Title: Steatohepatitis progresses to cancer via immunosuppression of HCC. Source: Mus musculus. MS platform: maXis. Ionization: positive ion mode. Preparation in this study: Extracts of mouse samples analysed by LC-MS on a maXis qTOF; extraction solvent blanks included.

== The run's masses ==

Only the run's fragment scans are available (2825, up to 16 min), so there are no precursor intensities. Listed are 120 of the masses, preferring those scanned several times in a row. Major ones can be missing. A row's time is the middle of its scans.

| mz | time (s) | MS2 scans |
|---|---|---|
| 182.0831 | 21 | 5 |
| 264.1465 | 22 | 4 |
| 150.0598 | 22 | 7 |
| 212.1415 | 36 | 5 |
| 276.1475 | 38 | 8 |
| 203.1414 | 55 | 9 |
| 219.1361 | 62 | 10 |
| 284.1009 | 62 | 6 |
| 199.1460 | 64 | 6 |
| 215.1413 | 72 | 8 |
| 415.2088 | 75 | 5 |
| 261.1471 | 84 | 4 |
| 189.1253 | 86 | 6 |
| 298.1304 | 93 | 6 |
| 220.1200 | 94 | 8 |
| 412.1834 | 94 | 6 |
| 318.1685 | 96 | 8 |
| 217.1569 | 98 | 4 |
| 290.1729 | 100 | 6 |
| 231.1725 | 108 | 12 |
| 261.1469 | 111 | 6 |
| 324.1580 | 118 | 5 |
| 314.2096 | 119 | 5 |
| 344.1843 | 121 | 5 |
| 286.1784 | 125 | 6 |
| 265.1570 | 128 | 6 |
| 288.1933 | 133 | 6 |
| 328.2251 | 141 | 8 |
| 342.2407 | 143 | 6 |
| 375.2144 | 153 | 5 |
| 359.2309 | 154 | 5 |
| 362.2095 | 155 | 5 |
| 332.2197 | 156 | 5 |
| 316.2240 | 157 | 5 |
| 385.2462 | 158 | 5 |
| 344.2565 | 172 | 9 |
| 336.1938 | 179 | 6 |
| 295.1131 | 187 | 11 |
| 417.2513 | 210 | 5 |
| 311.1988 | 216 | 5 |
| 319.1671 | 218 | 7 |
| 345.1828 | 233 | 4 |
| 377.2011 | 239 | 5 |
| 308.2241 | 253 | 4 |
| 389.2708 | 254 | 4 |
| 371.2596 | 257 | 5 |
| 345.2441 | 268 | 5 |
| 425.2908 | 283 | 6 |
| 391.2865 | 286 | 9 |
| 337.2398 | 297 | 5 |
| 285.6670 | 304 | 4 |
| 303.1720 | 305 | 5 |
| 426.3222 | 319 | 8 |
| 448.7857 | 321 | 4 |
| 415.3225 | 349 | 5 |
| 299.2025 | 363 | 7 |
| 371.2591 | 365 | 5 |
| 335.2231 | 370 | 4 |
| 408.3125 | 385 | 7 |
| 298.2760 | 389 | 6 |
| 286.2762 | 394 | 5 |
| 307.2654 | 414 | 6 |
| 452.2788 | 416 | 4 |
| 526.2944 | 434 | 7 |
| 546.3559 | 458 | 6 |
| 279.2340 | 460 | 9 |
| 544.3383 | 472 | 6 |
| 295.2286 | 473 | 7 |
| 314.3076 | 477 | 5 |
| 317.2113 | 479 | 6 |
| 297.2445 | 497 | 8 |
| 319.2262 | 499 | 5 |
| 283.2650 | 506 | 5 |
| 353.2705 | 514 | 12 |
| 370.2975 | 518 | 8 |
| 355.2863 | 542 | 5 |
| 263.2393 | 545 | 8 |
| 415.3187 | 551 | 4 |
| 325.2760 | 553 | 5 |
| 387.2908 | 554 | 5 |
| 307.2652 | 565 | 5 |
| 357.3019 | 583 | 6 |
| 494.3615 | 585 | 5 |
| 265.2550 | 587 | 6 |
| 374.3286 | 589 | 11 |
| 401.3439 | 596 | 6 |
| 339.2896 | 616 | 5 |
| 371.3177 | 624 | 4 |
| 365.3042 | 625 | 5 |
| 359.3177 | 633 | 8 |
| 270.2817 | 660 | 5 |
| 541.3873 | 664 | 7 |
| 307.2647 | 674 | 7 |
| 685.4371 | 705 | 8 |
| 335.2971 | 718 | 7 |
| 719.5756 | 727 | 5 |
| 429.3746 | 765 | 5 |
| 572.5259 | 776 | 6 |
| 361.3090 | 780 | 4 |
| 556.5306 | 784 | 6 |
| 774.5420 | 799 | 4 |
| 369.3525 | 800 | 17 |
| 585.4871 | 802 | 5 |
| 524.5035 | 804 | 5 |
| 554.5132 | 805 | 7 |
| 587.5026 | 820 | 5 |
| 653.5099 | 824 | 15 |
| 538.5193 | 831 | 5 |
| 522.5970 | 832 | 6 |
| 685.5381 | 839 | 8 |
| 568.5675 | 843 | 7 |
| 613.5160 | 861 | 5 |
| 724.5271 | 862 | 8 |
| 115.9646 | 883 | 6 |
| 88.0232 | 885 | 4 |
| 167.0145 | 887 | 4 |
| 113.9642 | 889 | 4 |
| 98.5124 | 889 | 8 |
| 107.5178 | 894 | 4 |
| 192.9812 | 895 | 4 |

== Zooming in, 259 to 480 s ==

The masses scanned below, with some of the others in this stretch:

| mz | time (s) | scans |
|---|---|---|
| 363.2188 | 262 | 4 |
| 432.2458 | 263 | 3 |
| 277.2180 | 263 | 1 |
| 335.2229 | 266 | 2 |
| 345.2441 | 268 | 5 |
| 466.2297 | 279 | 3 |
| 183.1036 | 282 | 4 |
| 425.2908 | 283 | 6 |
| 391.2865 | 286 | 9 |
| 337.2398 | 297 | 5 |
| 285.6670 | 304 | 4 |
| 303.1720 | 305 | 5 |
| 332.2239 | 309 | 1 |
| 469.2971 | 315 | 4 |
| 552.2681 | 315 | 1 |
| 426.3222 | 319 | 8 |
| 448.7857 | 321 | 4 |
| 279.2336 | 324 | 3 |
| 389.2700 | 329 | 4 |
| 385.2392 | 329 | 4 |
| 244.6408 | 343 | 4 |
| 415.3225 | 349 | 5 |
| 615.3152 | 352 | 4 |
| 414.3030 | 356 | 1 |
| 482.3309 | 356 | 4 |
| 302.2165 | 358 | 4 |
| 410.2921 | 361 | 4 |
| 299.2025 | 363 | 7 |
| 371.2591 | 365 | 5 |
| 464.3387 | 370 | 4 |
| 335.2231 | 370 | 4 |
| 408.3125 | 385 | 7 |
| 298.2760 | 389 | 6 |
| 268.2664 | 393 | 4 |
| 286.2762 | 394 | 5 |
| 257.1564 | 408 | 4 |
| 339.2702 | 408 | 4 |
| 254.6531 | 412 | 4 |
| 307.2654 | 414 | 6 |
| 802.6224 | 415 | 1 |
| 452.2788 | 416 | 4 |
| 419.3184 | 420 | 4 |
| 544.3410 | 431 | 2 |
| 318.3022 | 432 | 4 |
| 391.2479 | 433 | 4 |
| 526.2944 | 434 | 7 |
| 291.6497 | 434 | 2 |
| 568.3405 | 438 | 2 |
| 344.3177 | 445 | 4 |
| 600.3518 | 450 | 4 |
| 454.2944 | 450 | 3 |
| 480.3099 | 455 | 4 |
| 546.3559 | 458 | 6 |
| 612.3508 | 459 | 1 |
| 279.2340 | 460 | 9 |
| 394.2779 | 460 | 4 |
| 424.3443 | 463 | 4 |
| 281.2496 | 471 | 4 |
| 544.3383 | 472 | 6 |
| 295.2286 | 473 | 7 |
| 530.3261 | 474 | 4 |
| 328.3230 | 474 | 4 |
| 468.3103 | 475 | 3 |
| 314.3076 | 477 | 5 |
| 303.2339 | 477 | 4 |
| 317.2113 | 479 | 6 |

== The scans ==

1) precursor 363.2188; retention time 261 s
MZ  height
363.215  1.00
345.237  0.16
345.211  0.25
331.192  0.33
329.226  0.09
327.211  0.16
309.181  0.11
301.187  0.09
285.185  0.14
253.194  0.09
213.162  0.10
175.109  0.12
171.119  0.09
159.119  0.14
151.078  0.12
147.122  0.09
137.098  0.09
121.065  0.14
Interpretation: Tentative composition C21H31O5+.

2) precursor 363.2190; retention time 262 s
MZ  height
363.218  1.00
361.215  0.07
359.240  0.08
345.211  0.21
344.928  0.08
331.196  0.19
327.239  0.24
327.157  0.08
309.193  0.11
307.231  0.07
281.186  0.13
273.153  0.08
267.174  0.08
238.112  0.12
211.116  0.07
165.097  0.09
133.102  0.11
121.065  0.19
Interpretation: Likely formula C21H30O5 ([M+H]+, ion C21H31O5+).

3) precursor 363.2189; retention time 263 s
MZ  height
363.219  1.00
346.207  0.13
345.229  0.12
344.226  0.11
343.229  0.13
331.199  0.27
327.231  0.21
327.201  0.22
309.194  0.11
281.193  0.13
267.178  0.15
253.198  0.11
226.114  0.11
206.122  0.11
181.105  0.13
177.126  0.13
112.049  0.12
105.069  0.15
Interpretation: Tentative composition C21H31O5+. A better scan would help confirm this.

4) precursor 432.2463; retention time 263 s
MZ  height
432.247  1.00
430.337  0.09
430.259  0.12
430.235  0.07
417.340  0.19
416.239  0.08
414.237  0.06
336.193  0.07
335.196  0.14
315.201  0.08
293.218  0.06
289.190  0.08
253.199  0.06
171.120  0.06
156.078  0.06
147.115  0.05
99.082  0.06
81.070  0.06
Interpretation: Likely formula C21H35N3O5 ([M+Na]+, ion C21H35N3NaO5+). This ion alone may not settle the call. Confidence 0.83.
Fragment ions: 432.247 C21H35N3NaO5+ precursor; 414.237 C21H33N3NaO4+ (H2O lost); 315.201 C20H27O3+; 253.199 C19H25+; 171.120 C13H15+; 99.082 C6H11O+; 81.070 C6H9+

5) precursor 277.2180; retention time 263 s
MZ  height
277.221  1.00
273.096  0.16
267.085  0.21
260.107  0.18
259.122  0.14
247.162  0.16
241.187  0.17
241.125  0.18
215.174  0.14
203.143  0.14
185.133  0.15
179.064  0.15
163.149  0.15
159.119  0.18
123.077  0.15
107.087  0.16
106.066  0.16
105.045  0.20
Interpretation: Tentative composition C18H29O2+. Some main peaks are unassigned, so the spectrum may be mixed.

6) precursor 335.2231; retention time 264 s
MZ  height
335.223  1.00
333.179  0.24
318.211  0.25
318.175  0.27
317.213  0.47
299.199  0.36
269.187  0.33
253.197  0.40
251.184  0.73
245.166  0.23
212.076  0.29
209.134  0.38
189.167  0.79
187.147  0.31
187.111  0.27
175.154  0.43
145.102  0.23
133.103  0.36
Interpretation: Likely formula C20H30O4 ([M+H]+, ion C20H31O4+).

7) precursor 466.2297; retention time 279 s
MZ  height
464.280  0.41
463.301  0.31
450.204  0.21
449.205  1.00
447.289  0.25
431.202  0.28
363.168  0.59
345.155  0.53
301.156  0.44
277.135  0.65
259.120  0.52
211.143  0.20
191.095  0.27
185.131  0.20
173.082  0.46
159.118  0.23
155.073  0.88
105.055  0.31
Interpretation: Neutral losses: NH3 to 449.205. Small ions: 105.055 C4H9O3+. Candidate ion formulas, none certain: C24H33N3NaO5+, score 0.10.

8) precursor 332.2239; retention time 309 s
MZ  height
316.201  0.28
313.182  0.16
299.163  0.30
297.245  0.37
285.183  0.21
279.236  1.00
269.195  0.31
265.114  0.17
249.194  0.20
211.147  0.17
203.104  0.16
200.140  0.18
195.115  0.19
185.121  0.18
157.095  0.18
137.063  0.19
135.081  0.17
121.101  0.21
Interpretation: Tentative composition C20H30NO3+. This ion alone may not settle the call. Some main peaks are unassigned, so the spectrum may be mixed.

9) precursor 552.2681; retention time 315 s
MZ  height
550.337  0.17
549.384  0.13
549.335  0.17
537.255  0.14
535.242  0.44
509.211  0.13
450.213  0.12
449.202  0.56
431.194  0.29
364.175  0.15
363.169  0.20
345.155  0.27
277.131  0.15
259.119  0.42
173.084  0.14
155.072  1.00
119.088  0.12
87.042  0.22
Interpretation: Neutral losses: NH3 to 535.242.

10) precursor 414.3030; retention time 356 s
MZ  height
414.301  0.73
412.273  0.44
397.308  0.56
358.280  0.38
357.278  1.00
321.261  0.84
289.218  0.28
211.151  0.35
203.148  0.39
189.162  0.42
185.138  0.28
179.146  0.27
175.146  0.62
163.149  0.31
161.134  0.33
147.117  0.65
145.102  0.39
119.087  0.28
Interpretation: Tentative composition C26H40NO3+. This ion alone may not settle the call. Confidence 0.82.
Fragment ions: 414.301 C26H40NO3+ precursor; 357.278 C24H37O2+ (C2H3NO lost); 321.261 C24H33+ (C2H7NO3 lost); 289.218 C19H29O2+; 211.151 C16H19+; 179.146 C12H19O+; 163.149 C12H19+; 161.134 C12H17+; 147.117 C11H15+; 145.102 C11H13+; 119.087 C9H11+

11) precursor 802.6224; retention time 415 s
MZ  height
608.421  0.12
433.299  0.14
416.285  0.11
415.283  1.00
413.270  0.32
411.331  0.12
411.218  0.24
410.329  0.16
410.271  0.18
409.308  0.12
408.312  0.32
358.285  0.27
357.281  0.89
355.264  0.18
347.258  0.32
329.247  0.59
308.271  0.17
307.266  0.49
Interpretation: Tentative composition C48H84NO8+. This ion alone may not settle the call. Confidence 0.87.
Fragment ions: 608.421 C34H58NO8+; 433.299 C26H41O5+; 415.283 C26H39O4+; 413.270 C26H37O4+; 411.331 C28H43O2+; 411.218 C25H31O5+; 410.329 C24H44NO4+; 410.271 C26H36NO3+; 409.308 C28H41O2+; 408.312 C24H42NO4+; 357.281 C24H37O2+; 355.264 C24H35O2+; 347.258 C22H35O3+; 329.247 C22H33O2+; 307.266 C20H35O2+

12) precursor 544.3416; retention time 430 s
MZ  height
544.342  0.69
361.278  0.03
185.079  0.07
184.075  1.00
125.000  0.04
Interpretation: A weak lead: LPC 20:4, C28H50NO7P, [M+H]+. Confidence 0.53.
Fragment ions: 544.342 C28H51NO7P+ precursor; 125.000 C2H6O4P+

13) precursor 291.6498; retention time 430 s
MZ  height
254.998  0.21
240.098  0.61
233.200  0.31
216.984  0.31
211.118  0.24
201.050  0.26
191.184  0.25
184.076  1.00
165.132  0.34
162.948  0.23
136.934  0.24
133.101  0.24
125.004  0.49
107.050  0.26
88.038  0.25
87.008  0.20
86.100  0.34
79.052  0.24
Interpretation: Small ions: 88.038 C3H6NO2+, 87.008 C3H3O3+.

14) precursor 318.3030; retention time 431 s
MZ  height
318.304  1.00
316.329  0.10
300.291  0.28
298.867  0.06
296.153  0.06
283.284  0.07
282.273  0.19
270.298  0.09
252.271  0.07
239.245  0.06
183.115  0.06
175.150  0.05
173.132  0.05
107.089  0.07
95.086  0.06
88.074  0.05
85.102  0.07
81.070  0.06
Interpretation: Tentative composition C18H40NO3+.

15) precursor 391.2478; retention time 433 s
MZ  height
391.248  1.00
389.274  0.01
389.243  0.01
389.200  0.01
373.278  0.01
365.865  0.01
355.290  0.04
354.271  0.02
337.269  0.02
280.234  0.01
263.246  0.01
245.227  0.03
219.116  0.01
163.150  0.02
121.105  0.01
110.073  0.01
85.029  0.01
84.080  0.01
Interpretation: Small ions: 163.150 C12H19+, 84.080 C5H10N+. Commonly read as 84.080 (lysine or pipecolate immonium), though other structures fit.

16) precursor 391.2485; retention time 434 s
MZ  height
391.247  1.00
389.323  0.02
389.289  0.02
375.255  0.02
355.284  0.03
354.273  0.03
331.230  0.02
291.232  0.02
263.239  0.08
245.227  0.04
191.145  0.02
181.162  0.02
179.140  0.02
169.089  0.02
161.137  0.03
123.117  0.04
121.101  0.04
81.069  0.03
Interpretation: Tentative composition C23H35O5+. A better scan would help confirm this.

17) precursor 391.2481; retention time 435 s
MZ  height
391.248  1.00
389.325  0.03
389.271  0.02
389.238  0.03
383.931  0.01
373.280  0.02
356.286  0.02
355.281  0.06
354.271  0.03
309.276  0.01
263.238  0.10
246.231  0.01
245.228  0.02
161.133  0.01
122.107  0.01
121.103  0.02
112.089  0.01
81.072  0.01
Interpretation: Tentative composition C23H35O5+. A better scan would help confirm this.

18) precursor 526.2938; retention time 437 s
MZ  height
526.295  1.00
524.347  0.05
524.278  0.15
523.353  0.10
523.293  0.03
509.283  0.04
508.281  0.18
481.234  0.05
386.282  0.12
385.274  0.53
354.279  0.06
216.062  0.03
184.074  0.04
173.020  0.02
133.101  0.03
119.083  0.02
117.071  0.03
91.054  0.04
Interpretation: The ion is C27H45NO7P+.

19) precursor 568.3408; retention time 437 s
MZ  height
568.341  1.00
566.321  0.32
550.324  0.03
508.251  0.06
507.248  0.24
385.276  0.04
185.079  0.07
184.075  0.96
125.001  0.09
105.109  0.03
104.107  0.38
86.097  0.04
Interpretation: Likely the lipid LPC 22:6 (C30H50NO7P, [M+H]+). Confidence 0.86.
Fragment ions: 568.341 C30H51NO7P+ precursor; 125.001 C2H6O4P+; 104.107 C5H14NO+; 86.097 C5H12N+

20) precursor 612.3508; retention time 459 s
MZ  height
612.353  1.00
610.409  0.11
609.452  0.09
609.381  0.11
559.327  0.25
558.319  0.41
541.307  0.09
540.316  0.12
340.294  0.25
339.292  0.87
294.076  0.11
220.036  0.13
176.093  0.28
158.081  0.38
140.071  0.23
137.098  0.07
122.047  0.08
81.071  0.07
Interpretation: Tentative composition C28H55NO11P+. Confidence 0.71.
Fragment ions: 612.353 C28H55NO11P+ precursor; 559.327 C25H52O11P+ (C3H3N lost); 558.319 C28H49NO8P+ (3 H2O lost); 339.292 C21H39O3+; 176.093 C7H14NO4+; 158.081 C7H12NO3+; 140.071 C7H10NO2+; 137.098 C9H13O+; 122.047 C3H8NO4+; 81.071 C6H9+

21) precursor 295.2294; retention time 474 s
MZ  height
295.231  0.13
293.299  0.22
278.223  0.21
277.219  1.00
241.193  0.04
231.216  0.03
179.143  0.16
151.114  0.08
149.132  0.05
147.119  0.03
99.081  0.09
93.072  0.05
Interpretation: Likely formula C18H30O3 ([M+H]+, ion C18H31O3+). Confidence 0.88.
Fragment ions: 295.231 C18H31O3+ precursor; 277.219 C18H29O2+ (H2O lost); 179.143 C12H19O+; 151.114 C10H15O+; 149.132 C11H17+; 99.081 C6H11O+; 93.072 C7H9+

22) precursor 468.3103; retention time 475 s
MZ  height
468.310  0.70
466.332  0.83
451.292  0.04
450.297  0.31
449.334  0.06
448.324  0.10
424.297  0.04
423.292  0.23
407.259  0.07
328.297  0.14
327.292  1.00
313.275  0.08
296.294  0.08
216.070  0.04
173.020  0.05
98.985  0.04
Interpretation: Lipid: LPE 17:0 (C22H46NO7P, [M+H]+). The spectrum gives chain length, not branching or attachment site.
Fragment ions: 468.310 C22H47NO7P+ precursor; 450.297 C22H45NO6P+ (H2O lost); 423.292 C21H44O6P+ (CH3NO lost); 407.259 C20H40O6P+ (C2H7NO lost); 327.292 C20H39O3+; 313.275 C19H37O3+; 296.294 C19H38NO+; 173.020 C3H10O6P+; 98.985 H4O4P+

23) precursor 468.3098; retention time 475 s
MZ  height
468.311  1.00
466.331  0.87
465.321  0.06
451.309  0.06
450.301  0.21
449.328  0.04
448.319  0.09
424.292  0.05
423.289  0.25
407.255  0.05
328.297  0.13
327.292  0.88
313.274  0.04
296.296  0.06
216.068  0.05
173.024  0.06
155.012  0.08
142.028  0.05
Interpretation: lysophosphatidylethanolamine; LPE 17:0; C22H46NO7P; [M+H]+.
Fragment ions: 468.311 C22H47NO7P+ precursor; 450.301 C22H45NO6P+ (H2O lost); 423.289 C21H44O6P+ (CH3NO lost); 407.255 C20H40O6P+ (C2H7NO lost); 327.292 C20H39O3+; 313.274 C19H37O3+; 296.296 C19H38NO+; 155.012 C3H8O5P+

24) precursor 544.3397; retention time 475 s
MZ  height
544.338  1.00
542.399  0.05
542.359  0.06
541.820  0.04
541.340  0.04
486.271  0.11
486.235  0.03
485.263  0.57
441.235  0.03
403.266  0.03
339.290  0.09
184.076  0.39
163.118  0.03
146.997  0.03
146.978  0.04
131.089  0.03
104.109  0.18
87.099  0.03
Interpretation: Likely formula C26H52NO7P ([M+Na]+, ion C26H52NNaO7P+). Confidence 0.93.
Fragment ions: 544.338 C26H52NNaO7P+ precursor; 485.263 C23H43NaO7P+ (C3H9N lost); 104.109 C5H14NO+

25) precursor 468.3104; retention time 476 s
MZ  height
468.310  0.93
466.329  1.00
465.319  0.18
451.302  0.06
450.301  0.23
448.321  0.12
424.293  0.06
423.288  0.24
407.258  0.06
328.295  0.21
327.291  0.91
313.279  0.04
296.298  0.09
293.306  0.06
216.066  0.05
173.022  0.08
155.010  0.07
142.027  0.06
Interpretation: [M+H]+ of LPE 17:0, C22H46NO7P (rule-based lipid annotation).
Fragment ions: 468.310 C22H47NO7P+ precursor; 450.301 C22H45NO6P+ (H2O lost); 423.288 C21H44O6P+ (CH3NO lost); 407.258 C20H40O6P+ (C2H7NO lost); 327.291 C20H39O3+; 296.298 C19H38NO+; 155.010 C3H8O5P+; 142.027 C2H9NO4P+

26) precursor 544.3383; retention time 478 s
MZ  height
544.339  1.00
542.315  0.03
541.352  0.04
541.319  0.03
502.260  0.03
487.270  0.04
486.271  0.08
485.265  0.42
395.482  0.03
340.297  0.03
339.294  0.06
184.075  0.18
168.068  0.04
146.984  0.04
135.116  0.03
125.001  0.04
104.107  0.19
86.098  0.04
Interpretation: Likely formula C26H52NO7P ([M+Na]+, ion C26H52NNaO7P+). Confidence 0.93.
Fragment ions: 544.339 C26H52NNaO7P+ precursor; 485.265 C23H43NaO7P+ (C3H9N lost); 104.107 C5H14NO+; 86.098 C5H12N+

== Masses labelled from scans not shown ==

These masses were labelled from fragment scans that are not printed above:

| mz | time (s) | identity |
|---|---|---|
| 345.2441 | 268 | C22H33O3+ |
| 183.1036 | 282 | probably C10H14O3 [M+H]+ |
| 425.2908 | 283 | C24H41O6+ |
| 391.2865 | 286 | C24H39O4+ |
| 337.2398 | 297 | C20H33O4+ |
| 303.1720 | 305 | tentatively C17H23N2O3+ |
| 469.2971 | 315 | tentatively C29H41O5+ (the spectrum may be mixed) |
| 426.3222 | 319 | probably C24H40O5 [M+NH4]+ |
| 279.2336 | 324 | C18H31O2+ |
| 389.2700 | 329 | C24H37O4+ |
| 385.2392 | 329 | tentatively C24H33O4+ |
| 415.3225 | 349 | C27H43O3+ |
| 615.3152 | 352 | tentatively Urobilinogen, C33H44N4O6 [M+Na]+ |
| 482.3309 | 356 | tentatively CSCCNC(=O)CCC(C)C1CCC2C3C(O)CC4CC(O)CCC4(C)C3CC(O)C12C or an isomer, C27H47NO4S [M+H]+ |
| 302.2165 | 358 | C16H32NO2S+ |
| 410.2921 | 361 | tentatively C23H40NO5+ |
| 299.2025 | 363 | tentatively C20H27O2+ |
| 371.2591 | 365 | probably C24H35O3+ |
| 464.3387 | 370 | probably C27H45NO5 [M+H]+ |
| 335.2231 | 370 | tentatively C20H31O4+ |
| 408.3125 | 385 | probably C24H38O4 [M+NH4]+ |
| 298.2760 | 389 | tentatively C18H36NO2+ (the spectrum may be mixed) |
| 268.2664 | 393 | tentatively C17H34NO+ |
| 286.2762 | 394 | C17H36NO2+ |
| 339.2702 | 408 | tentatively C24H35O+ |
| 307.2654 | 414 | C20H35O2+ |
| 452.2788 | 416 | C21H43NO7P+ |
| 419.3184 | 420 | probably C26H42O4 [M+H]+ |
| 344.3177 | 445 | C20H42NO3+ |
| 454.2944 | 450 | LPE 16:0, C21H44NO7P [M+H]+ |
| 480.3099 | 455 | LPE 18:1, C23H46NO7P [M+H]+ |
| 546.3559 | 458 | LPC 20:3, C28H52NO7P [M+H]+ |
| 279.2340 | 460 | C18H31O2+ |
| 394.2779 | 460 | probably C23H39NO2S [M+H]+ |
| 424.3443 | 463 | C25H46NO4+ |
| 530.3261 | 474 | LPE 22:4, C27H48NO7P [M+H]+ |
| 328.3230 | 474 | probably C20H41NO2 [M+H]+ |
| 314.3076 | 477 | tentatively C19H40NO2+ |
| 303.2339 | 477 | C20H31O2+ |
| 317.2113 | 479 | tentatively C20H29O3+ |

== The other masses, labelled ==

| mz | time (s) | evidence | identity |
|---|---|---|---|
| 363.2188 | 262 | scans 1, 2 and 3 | probably C21H30O5 [M+H]+ |
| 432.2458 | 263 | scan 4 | probably C21H35N3O5 [M+Na]+ |
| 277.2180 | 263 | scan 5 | tentatively C18H29O2+ (the spectrum may be mixed) |
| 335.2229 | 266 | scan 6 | probably C20H30O4 [M+H]+ |
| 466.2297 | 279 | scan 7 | no label |
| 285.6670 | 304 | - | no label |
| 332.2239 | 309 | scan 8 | tentatively C20H30NO3+ (the spectrum may be mixed) |
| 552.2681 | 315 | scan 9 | no label |
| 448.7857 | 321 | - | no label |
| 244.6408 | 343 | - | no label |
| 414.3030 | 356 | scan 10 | tentatively C26H40NO3+ |
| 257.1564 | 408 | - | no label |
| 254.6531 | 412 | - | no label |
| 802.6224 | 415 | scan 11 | tentatively C48H84NO8+ |
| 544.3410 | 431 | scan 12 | tentatively LPC 20:4, C28H50NO7P [M+H]+ |
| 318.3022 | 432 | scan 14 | tentatively C18H40NO3+ |
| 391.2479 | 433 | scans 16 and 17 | tentatively C23H35O5+ |
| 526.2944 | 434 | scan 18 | probably C27H45NO7P+ |
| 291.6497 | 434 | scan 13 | no label |
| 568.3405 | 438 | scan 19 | likely LPC 22:6, C30H50NO7P [M+H]+ |
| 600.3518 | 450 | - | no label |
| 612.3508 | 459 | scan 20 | tentatively C28H55NO11P+ |
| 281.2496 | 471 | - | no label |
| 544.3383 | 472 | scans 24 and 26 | probably C26H52NO7P [M+Na]+ |
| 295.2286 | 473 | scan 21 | probably C18H30O3 [M+H]+ |
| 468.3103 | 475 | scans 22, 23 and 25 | LPE 17:0, C22H46NO7P [M+H]+ |